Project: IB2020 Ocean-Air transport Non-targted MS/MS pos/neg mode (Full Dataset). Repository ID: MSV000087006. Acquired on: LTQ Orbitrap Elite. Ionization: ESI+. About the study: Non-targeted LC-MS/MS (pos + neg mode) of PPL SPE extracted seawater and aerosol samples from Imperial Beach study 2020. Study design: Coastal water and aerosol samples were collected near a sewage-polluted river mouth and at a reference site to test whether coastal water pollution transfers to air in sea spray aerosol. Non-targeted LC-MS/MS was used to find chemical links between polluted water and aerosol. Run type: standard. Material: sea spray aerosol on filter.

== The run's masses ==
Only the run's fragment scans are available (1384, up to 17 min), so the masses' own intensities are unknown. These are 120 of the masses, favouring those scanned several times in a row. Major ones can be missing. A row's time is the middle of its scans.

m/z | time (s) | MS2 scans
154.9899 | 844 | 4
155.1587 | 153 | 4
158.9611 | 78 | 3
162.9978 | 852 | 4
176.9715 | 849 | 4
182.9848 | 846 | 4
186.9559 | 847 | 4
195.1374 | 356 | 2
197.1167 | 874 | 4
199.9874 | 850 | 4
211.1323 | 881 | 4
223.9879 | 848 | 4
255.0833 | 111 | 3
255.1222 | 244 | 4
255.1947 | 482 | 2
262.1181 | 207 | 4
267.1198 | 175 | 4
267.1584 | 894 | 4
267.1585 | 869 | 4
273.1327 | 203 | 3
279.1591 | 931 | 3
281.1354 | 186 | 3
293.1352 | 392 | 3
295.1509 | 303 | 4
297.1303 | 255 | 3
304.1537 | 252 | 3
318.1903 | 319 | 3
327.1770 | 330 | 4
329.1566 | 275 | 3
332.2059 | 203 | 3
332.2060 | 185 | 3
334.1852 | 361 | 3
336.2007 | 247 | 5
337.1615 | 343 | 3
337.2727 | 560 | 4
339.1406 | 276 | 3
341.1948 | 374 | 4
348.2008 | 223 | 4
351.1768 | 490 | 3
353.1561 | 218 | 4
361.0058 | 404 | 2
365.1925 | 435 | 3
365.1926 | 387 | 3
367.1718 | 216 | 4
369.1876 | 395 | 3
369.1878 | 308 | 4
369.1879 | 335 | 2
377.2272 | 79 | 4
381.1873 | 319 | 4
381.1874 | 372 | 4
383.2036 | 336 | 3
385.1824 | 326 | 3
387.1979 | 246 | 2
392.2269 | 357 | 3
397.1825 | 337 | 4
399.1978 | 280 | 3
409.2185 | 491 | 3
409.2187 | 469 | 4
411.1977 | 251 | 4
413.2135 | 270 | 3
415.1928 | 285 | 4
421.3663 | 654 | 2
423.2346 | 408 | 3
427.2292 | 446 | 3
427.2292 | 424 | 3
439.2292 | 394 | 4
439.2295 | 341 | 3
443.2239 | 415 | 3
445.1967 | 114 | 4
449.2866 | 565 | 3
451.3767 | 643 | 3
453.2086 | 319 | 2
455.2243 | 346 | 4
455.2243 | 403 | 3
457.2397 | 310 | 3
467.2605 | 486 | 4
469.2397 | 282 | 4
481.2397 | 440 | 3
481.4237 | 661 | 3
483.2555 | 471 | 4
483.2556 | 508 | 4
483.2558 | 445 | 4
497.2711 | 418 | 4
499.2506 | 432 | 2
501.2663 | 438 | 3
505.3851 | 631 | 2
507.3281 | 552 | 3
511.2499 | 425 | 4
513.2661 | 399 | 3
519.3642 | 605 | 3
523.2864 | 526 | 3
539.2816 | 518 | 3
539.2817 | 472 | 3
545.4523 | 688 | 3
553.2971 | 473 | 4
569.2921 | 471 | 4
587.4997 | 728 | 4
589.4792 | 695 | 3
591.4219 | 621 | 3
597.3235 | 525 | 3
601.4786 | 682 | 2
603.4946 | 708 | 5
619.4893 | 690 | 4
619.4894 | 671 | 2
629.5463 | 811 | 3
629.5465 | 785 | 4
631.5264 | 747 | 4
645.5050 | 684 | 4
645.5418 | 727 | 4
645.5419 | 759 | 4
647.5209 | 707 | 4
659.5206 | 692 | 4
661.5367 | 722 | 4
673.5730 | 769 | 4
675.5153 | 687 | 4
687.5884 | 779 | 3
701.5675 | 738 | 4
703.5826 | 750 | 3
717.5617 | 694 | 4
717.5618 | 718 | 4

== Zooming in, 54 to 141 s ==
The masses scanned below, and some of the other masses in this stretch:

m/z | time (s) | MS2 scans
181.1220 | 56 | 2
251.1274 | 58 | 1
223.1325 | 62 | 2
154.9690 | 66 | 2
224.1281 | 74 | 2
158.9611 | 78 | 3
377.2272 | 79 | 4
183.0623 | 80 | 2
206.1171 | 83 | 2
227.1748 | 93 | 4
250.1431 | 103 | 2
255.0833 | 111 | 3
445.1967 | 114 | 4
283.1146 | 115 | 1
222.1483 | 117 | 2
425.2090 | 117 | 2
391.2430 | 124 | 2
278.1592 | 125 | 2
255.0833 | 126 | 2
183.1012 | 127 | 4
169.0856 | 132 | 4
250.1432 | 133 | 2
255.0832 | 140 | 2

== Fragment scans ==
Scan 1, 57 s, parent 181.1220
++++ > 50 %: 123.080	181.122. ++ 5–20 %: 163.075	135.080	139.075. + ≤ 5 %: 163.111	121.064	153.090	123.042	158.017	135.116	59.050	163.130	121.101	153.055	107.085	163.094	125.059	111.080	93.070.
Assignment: Likely formula C11H16O2 ([M+H]+, ion C11H17O2+).
Peak assignments: m/z 135.080 C9H11O+ loss of C2H6O; m/z 139.075 C8H11O2+ loss of C3H6; m/z 181.122 C11H17O2+ (precursor)
Possible structures for C11H16O2 [M+H]+ (probability): 3,4,4-trimethyl-5-(2-oxopropyl)cyclopent-2-en-1-one, CC(=O)CC1C(=O)C=C(C)C1(C)C, p=0.07; 3-methyl-2-(3-oxobutyl)cyclohex-2-en-1-one, CC(=O)CCC1=C(C)CCCC1=O, p=0.06; other, p=0.87

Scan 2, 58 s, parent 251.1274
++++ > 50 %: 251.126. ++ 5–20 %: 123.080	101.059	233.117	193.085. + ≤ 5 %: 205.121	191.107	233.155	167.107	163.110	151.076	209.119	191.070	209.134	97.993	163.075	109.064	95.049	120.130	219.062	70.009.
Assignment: Likely formula C14H18O4 ([M+H]+, ion C14H19O4+).
Peak assignments: m/z 95.049 C6H7O+ loss of C8H12O3; m/z 101.059 C5H9O2+ loss of C9H10O2; m/z 109.064 C7H9O+ loss of C7H10O3; m/z 151.076 C9H11O2+ loss of C5H8O2; m/z 163.075 C10H11O2+ loss of C4H8O2; m/z 167.107 C10H15O2+ loss of C4H4O2; m/z 191.070 C11H11O3+ loss of C3H8O; m/z 191.107 C12H15O2+ loss of C2H4O2; m/z 193.085 C11H13O3+ loss of C3H6O; m/z 205.121 C13H17O2+ loss of CH2O2; m/z 233.117 C14H17O3+ loss of H2O; m/z 251.126 C14H19O4+ (precursor)

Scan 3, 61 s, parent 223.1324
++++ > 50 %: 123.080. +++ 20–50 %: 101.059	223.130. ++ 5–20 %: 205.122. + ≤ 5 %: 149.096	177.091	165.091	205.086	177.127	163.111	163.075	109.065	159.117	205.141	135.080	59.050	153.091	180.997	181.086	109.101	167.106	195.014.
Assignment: Ion formula C13H19O3+; adduct and structure open.
Peak assignments: m/z 101.059 C5H9O2+ loss of C8H10O; m/z 205.122 C13H17O2+ loss of H2O; m/z 223.130 C13H19O3+ (precursor)

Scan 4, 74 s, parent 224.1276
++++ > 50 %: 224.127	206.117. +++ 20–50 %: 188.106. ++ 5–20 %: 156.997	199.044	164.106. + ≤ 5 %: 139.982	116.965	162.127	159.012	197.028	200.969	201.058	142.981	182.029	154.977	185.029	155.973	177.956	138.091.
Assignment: Ion formula C12H18NO3+; adduct and structure open. This scan alone may not settle the call.
Peak assignments: m/z 162.127 C11H16N+ loss of CH2O3; m/z 164.106 C10H14NO+ loss of C2H4O2; m/z 188.106 C12H14NO+ loss of 2 H2O; m/z 206.117 C12H16NO2+ loss of H2O; m/z 224.127 C12H18NO3+ (precursor)

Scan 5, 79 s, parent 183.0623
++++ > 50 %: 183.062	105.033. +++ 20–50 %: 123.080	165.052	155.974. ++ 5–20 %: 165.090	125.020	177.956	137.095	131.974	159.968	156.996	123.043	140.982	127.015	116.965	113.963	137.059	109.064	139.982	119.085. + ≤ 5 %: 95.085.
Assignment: Likely formula C7H12O4 ([M+Na]+, ion C7H12NaO4+).

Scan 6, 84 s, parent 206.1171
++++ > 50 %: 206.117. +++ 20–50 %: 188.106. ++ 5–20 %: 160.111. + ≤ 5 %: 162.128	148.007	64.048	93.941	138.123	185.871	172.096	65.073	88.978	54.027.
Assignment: Likely formula C12H15NO2 ([M+H]+, ion C12H16NO2+).
Peak assignments: m/z 160.111 C11H14N+ loss of CH2O2; m/z 188.106 C12H14NO+ loss of H2O; m/z 206.117 C12H16NO2+ (precursor)

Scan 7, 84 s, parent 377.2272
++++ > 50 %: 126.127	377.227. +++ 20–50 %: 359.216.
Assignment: Likely formula C17H32N2O7 ([M+H]+, ion C17H33N2O7+). Class: Carboxylic acids and derivatives.
Peak assignments: m/z 126.127 C8H16N+; m/z 359.216 C17H31N2O6+ loss of H2O; m/z 377.227 C17H33N2O7+ (precursor)
Possible structures for C17H32N2O7 [M+H]+ (probability): CCCC1CC(C(=O)NC(C(C)O)C2OC(O)C(O)C(O)C2O)N(C)C1, p=0.32; other, p=0.68

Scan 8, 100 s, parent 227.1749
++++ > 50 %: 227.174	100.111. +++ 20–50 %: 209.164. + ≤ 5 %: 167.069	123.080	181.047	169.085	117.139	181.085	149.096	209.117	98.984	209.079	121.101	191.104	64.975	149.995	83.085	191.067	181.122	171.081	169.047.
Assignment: Ion formula C12H23N2O2+; adduct and structure open.
Peak assignments: m/z 100.111 C6H14N+ loss of C6H9NO2; m/z 209.164 C12H21N2O+ loss of H2O; m/z 227.174 C12H23N2O2+ (precursor)

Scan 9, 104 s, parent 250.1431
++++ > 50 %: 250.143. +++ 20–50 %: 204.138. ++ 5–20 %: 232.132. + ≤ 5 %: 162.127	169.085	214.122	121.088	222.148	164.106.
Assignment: Ion formula C14H20NO3+; adduct and structure open.
Peak assignments: m/z 162.127 C11H16N+ loss of C3H4O3; m/z 169.085 C9H13O3+ loss of C5H7N; m/z 204.138 C13H18NO+ loss of CH2O2; m/z 214.122 C14H16NO+ loss of 2 H2O; m/z 232.132 C14H18NO2+ loss of H2O; m/z 250.143 C14H20NO3+ (precursor)

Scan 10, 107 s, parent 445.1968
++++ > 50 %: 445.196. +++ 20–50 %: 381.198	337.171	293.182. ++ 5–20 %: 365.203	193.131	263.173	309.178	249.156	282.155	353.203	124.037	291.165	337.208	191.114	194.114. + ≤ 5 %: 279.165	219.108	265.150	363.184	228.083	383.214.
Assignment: Tentatively Lincomycin sulfoxide, CCCC1CC(C(=O)NC(C(C)O)C2OC([S+](C)[O-])C(O)C(O)C2O)N(C)C1 or a related isomer (C18H34N2O7S, [M+Na]+).
Peak assignments: m/z 124.037 C4H7NNaO2+; m/z 191.114 C9H16N2NaO+; m/z 193.131 C9H18N2NaO+; m/z 194.114 C9H17NNaO2+; m/z 249.156 C12H22N2NaO2+ loss of C6H12O5S; m/z 265.150 C12H22N2NaO3+ loss of C6H12O4S; m/z 279.165 C13H24N2NaO3+ loss of C5H10O4S; m/z 282.155 C11H24NO7+ loss of C7H10NNaS; m/z 291.165 C14H24N2NaO3+ loss of C4H10O4S; m/z 293.182 C14H26N2NaO3+ loss of C4H8O4S; m/z 337.171 C15H26N2NaO5+ loss of C3H8O2S; m/z 337.208 C16H30N2NaO4+ loss of C2H4O3S; m/z 363.184 C17H31O6S+ loss of CH3N2NaO; m/z 365.203 C17H30N2NaO5+ loss of CH4O2S; m/z 381.198 C17H30N2NaO6+ loss of CH4OS; m/z 383.214 C17H32N2NaO6+ loss of CH2OS; m/z 445.196 C18H34N2NaO7S+ (precursor)
Possible structures for C18H34N2O7S [M+Na]+ (probability): Lincomycin sulfoxide, CCCC1CC(C(=O)NC(C(C)O)C2OC([S+](C)[O-])C(O)C(O)C2O)N(C)C1, p=0.46; other, p=0.54

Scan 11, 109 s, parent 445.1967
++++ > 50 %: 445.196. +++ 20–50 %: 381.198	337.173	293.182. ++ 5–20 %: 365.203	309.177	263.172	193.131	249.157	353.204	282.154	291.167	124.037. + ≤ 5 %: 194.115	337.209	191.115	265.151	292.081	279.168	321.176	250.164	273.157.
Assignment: Tentatively Lincomycin sulfoxide, CCCC1CC(C(=O)NC(C(C)O)C2OC([S+](C)[O-])C(O)C(O)C2O)N(C)C1 or a related isomer (C18H34N2O7S, [M+Na]+).
Peak assignments: m/z 124.037 C4H7NNaO2+; m/z 191.115 C9H16N2NaO+; m/z 193.131 C9H18N2NaO+; m/z 194.115 C9H17NNaO2+; m/z 249.157 C12H22N2NaO2+ loss of C6H12O5S; m/z 250.164 C11H24NO5+ loss of C7H10NNaO2S; m/z 263.172 C13H24N2NaO2+ loss of C5H10O5S; m/z 265.151 C12H22N2NaO3+ loss of C6H12O4S; m/z 282.154 C11H24NO7+ loss of C7H10NNaS; m/z 292.081 C9H19NNaO6S+ loss of C9H15NO; m/z 293.182 C14H26N2NaO3+ loss of C4H8O4S; m/z 309.177 C14H26N2NaO4+ loss of C4H8O3S; m/z 321.176 C15H26N2NaO4+ loss of C3H8O3S; m/z 365.203 C17H30N2NaO5+ loss of CH4O2S; m/z 381.198 C17H30N2NaO6+ loss of CH4OS; m/z 445.196 C18H34N2NaO7S+ (precursor)
Possible structures for C18H34N2O7S [M+Na]+ (probability): Lincomycin sulfoxide, CCCC1CC(C(=O)NC(C(C)O)C2OC([S+](C)[O-])C(O)C(O)C2O)N(C)C1, p=0.46; other, p=0.54

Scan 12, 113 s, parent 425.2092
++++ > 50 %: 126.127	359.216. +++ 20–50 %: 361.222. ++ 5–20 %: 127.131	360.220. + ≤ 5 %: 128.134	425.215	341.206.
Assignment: Small ions: 126.127 C8H16N+. Tentative formulas, best first: C21H33N2O5S+, score 0.10. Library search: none.

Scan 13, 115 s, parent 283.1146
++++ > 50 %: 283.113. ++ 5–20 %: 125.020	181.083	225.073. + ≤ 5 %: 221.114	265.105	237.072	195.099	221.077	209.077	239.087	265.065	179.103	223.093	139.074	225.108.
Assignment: Likely formula C12H20O6 ([M+Na]+, ion C12H20NaO6+).
Peak assignments: m/z 125.020 C4H6NaO3+ loss of C8H14O3; m/z 139.074 C8H11O2+ loss of C4H9NaO4; m/z 179.103 C9H16NaO2+ loss of C3H4O4; m/z 181.083 C8H14NaO3+ loss of C4H6O3; m/z 195.099 C9H16NaO3+ loss of C3H4O3; m/z 209.077 C9H14NaO4+ loss of C3H6O2; m/z 221.077 C10H14NaO4+ loss of C2H6O2; m/z 221.114 C11H18NaO3+ loss of CH2O3; m/z 223.093 C10H16NaO4+ loss of C2H4O2; m/z 225.073 C9H14NaO5+ loss of C3H6O; m/z 225.108 C10H18NaO4+ loss of C2H2O2; m/z 237.072 C10H14NaO5+ loss of C2H6O; m/z 239.087 C10H16NaO5+ loss of C2H4O; m/z 265.105 C12H18NaO5+ loss of H2O; m/z 283.113 C12H20NaO6+ (precursor)

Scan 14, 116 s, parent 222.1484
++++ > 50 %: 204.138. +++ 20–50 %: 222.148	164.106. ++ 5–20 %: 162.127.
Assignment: Ion formula C13H20NO2+; adduct and structure open.
Peak assignments: m/z 162.127 C11H16N+ loss of C2H4O2; m/z 164.106 C10H14NO+ loss of C3H6O; m/z 204.138 C13H18NO+ loss of H2O; m/z 222.148 C13H20NO2+ (precursor)

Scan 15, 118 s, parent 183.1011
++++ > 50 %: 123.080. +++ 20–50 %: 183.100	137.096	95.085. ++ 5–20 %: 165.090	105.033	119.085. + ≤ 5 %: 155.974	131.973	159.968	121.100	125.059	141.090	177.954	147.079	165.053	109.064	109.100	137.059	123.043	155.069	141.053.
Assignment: Likely formula C10H14O3 ([M+H]+, ion C10H15O3+).
Peak assignments: m/z 95.085 C7H11+ loss of C3H4O3; m/z 105.033 C7H5O+; m/z 119.085 C9H11+ loss of CH2O2 + H2O; m/z 137.096 C9H13O+ loss of CH2O2; m/z 165.090 C10H13O2+ loss of H2O; m/z 183.100 C10H15O3+ (precursor)

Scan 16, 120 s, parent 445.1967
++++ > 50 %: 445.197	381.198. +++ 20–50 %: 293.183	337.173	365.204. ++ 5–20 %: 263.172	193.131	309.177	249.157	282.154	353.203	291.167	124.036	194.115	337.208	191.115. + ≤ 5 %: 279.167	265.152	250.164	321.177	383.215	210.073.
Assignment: Tentatively Lincomycin sulfoxide, CCCC1CC(C(=O)NC(C(C)O)C2OC([S+](C)[O-])C(O)C(O)C2O)N(C)C1 or a related isomer (C18H34N2O7S, [M+Na]+).
Peak assignments: m/z 124.036 C4H7NNaO2+; m/z 191.115 C9H16N2NaO+; m/z 193.131 C9H18N2NaO+; m/z 194.115 C9H17NNaO2+; m/z 210.073 C8H13NNaO4+; m/z 249.157 C12H22N2NaO2+ loss of C6H12O5S; m/z 250.164 C11H24NO5+ loss of C7H10NNaO2S; m/z 263.172 C13H24N2NaO2+ loss of C5H10O5S; m/z 265.152 C12H22N2NaO3+ loss of C6H12O4S; m/z 279.167 C13H24N2NaO3+ loss of C5H10O4S; m/z 282.154 C11H24NO7+ loss of C7H10NNaS; m/z 291.167 C14H24N2NaO3+ loss of C4H10O4S; m/z 293.183 C14H26N2NaO3+ loss of C4H8O4S; m/z 309.177 C14H26N2NaO4+ loss of C4H8O3S; m/z 321.177 C15H26N2NaO4+ loss of C3H8O3S; m/z 337.208 C16H30N2NaO4+ loss of C2H4O3S; m/z 365.204 C17H30N2NaO5+ loss of CH4O2S; m/z 381.198 C17H30N2NaO6+ loss of CH4OS; m/z 383.215 C17H32N2NaO6+ loss of CH2OS; m/z 445.197 C18H34N2NaO7S+ (precursor)
Possible structures for C18H34N2O7S [M+Na]+ (probability): Lincomycin sulfoxide, CCCC1CC(C(=O)NC(C(C)O)C2OC([S+](C)[O-])C(O)C(O)C2O)N(C)C1, p=0.46; other, p=0.54

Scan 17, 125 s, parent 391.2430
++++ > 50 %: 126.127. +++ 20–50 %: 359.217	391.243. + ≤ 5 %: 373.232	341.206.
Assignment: Likely formula C18H34N2O7 ([M+H]+, ion C18H35N2O7+).
Peak assignments: m/z 126.127 C8H16N+; m/z 359.217 C17H31N2O6+ loss of CH4O; m/z 391.243 C18H35N2O7+ (precursor)
Possible structures for C18H34N2O7 [M+H]+ (probability): CCCC1CC(C(=O)NC(C(C)O)C2OC(OC)C(O)C(O)C2O)N(C)C1 (in silico), p=0.20; other, p=0.80

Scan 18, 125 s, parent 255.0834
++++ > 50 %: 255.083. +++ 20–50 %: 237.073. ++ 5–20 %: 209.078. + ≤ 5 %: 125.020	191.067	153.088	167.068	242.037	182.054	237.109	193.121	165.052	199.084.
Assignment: Likely formula C10H16O6 ([M+Na]+, ion C10H16NaO6+).
Peak assignments: m/z 125.020 C4H6NaO3+ loss of C6H10O3; m/z 153.088 C7H14NaO2+ loss of C3H2O4; m/z 167.068 C7H12NaO3+ loss of C3H4O3; m/z 191.067 C9H12NaO3+ loss of CH2O2 + H2O; m/z 209.078 C9H14NaO4+ loss of CH2O2; m/z 237.073 C10H14NaO5+ loss of H2O; m/z 255.083 C10H16NaO6+ (precursor)

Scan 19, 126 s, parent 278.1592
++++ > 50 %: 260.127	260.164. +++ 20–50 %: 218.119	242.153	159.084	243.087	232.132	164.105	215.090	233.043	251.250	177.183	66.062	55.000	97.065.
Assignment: Tentative composition C12H24NO6+. Another ion of the same compound would help confirm this.

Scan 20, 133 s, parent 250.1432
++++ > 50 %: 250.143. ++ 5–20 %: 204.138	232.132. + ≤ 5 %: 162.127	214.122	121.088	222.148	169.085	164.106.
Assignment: Ion formula C14H20NO3+; adduct and structure open.
Peak assignments: m/z 162.127 C11H16N+ loss of C3H4O3; m/z 204.138 C13H18NO+ loss of CH2O2; m/z 214.122 C14H16NO+ loss of 2 H2O; m/z 222.148 C13H20NO2+ loss of CO; m/z 232.132 C14H18NO2+ loss of H2O; m/z 250.143 C14H20NO3+ (precursor)

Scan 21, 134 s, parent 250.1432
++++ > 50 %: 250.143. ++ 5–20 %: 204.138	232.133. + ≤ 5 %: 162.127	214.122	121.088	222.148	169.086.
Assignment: Ion formula C14H20NO3+; adduct and structure open.
Peak assignments: m/z 162.127 C11H16N+ loss of C3H4O3; m/z 204.138 C13H18NO+ loss of CH2O2; m/z 214.122 C14H16NO+ loss of 2 H2O; m/z 222.148 C13H20NO2+ loss of CO; m/z 232.133 C14H18NO2+ loss of H2O; m/z 250.143 C14H20NO3+ (precursor)

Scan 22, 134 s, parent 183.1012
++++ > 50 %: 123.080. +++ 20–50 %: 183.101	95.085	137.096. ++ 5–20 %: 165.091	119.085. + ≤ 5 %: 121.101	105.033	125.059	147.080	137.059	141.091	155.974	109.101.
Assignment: Likely formula C10H14O3 ([M+H]+, ion C10H15O3+).
Peak assignments: m/z 95.085 C7H11+ loss of C3H4O3; m/z 119.085 C9H11+ loss of CH2O2 + H2O; m/z 137.096 C9H13O+ loss of CH2O2; m/z 165.091 C10H13O2+ loss of H2O; m/z 183.101 C10H15O3+ (precursor)

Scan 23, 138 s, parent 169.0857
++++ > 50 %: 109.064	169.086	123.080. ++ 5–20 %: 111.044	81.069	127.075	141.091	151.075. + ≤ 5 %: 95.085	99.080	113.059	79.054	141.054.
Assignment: Likely formula C9H12O3 ([M+H]+, ion C9H13O3+).
Peak assignments: m/z 81.069 C6H9+ loss of C3H4O3; m/z 109.064 C7H9O+ loss of C2H4O2; m/z 111.044 C6H7O2+ loss of C3H6O; m/z 127.075 C7H11O2+ loss of C2H2O; m/z 141.091 C8H13O2+ loss of CO; m/z 151.075 C9H11O2+ loss of H2O; m/z 169.086 C9H13O3+ (precursor)
Possible structures for C9H12O3 [M+H]+ (probability): 3-methyl-2-(3-oxobutyl)-2H-furan-5-one, CC(=O)CCC1OC(=O)C=C1C, p=0.20; 3,5-dimethyl-5-(2-oxopropyl)furan-2-one, CC(=O)CC1(C)C=C(C)C(=O)O1, p=0.14; CC(=O)CCC1=C(C)COC1=O (in silico), p=0.05; other, p=0.61

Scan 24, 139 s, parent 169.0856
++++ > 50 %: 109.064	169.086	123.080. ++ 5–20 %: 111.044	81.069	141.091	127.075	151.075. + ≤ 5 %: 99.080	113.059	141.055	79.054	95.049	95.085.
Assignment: Likely formula C9H12O3 ([M+H]+, ion C9H13O3+).
Peak assignments: m/z 81.069 C6H9+ loss of C3H4O3; m/z 109.064 C7H9O+ loss of C2H4O2; m/z 111.044 C6H7O2+ loss of C3H6O; m/z 127.075 C7H11O2+ loss of C2H2O; m/z 141.091 C8H13O2+ loss of CO; m/z 151.075 C9H11O2+ loss of H2O; m/z 169.086 C9H13O3+ (precursor)
Possible structures for C9H12O3 [M+H]+ (probability): 3-methyl-2-(3-oxobutyl)-2H-furan-5-one, CC(=O)CCC1OC(=O)C=C1C, p=0.20; 3,5-dimethyl-5-(2-oxopropyl)furan-2-one, CC(=O)CC1(C)C=C(C)C(=O)O1, p=0.14; CC(=O)CCC1=C(C)COC1=O (in silico), p=0.05; other, p=0.61

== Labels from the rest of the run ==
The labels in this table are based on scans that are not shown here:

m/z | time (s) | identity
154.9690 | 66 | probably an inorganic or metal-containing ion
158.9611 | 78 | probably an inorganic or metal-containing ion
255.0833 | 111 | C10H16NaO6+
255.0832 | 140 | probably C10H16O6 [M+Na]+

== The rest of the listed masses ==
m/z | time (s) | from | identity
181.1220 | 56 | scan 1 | probably C11H16O2 [M+H]+
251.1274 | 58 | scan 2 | probably C14H18O4 [M+H]+
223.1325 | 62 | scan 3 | C13H19O3+
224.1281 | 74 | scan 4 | probably C12H18NO3+
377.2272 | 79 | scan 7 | probably C17H32N2O7 [M+H]+
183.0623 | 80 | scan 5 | probably C7H12O4 [M+Na]+
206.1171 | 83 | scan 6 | probably C12H15NO2 [M+H]+
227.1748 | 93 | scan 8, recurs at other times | C12H23N2O2+ (perhaps background, or a peak's tail)
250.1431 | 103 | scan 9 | C14H20NO3+
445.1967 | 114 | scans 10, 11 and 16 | tentatively Lincomycin sulfoxide or an isomer, C18H34N2O7S [M+Na]+
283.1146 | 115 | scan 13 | probably C12H20O6 [M+Na]+
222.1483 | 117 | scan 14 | C13H20NO2+
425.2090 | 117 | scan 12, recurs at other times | unassigned (perhaps background, or a peak's tail)
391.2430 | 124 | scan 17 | probably C18H34N2O7 [M+H]+
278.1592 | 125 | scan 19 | tentatively C12H24NO6+
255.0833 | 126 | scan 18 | probably C10H16O6 [M+Na]+
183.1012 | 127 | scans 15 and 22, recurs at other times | probably C10H14O3 [M+H]+ (perhaps background, or a peak's tail)
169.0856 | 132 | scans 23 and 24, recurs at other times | probably C9H12O3 [M+H]+ (perhaps background, or a peak's tail)
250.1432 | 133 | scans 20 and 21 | C14H20NO3+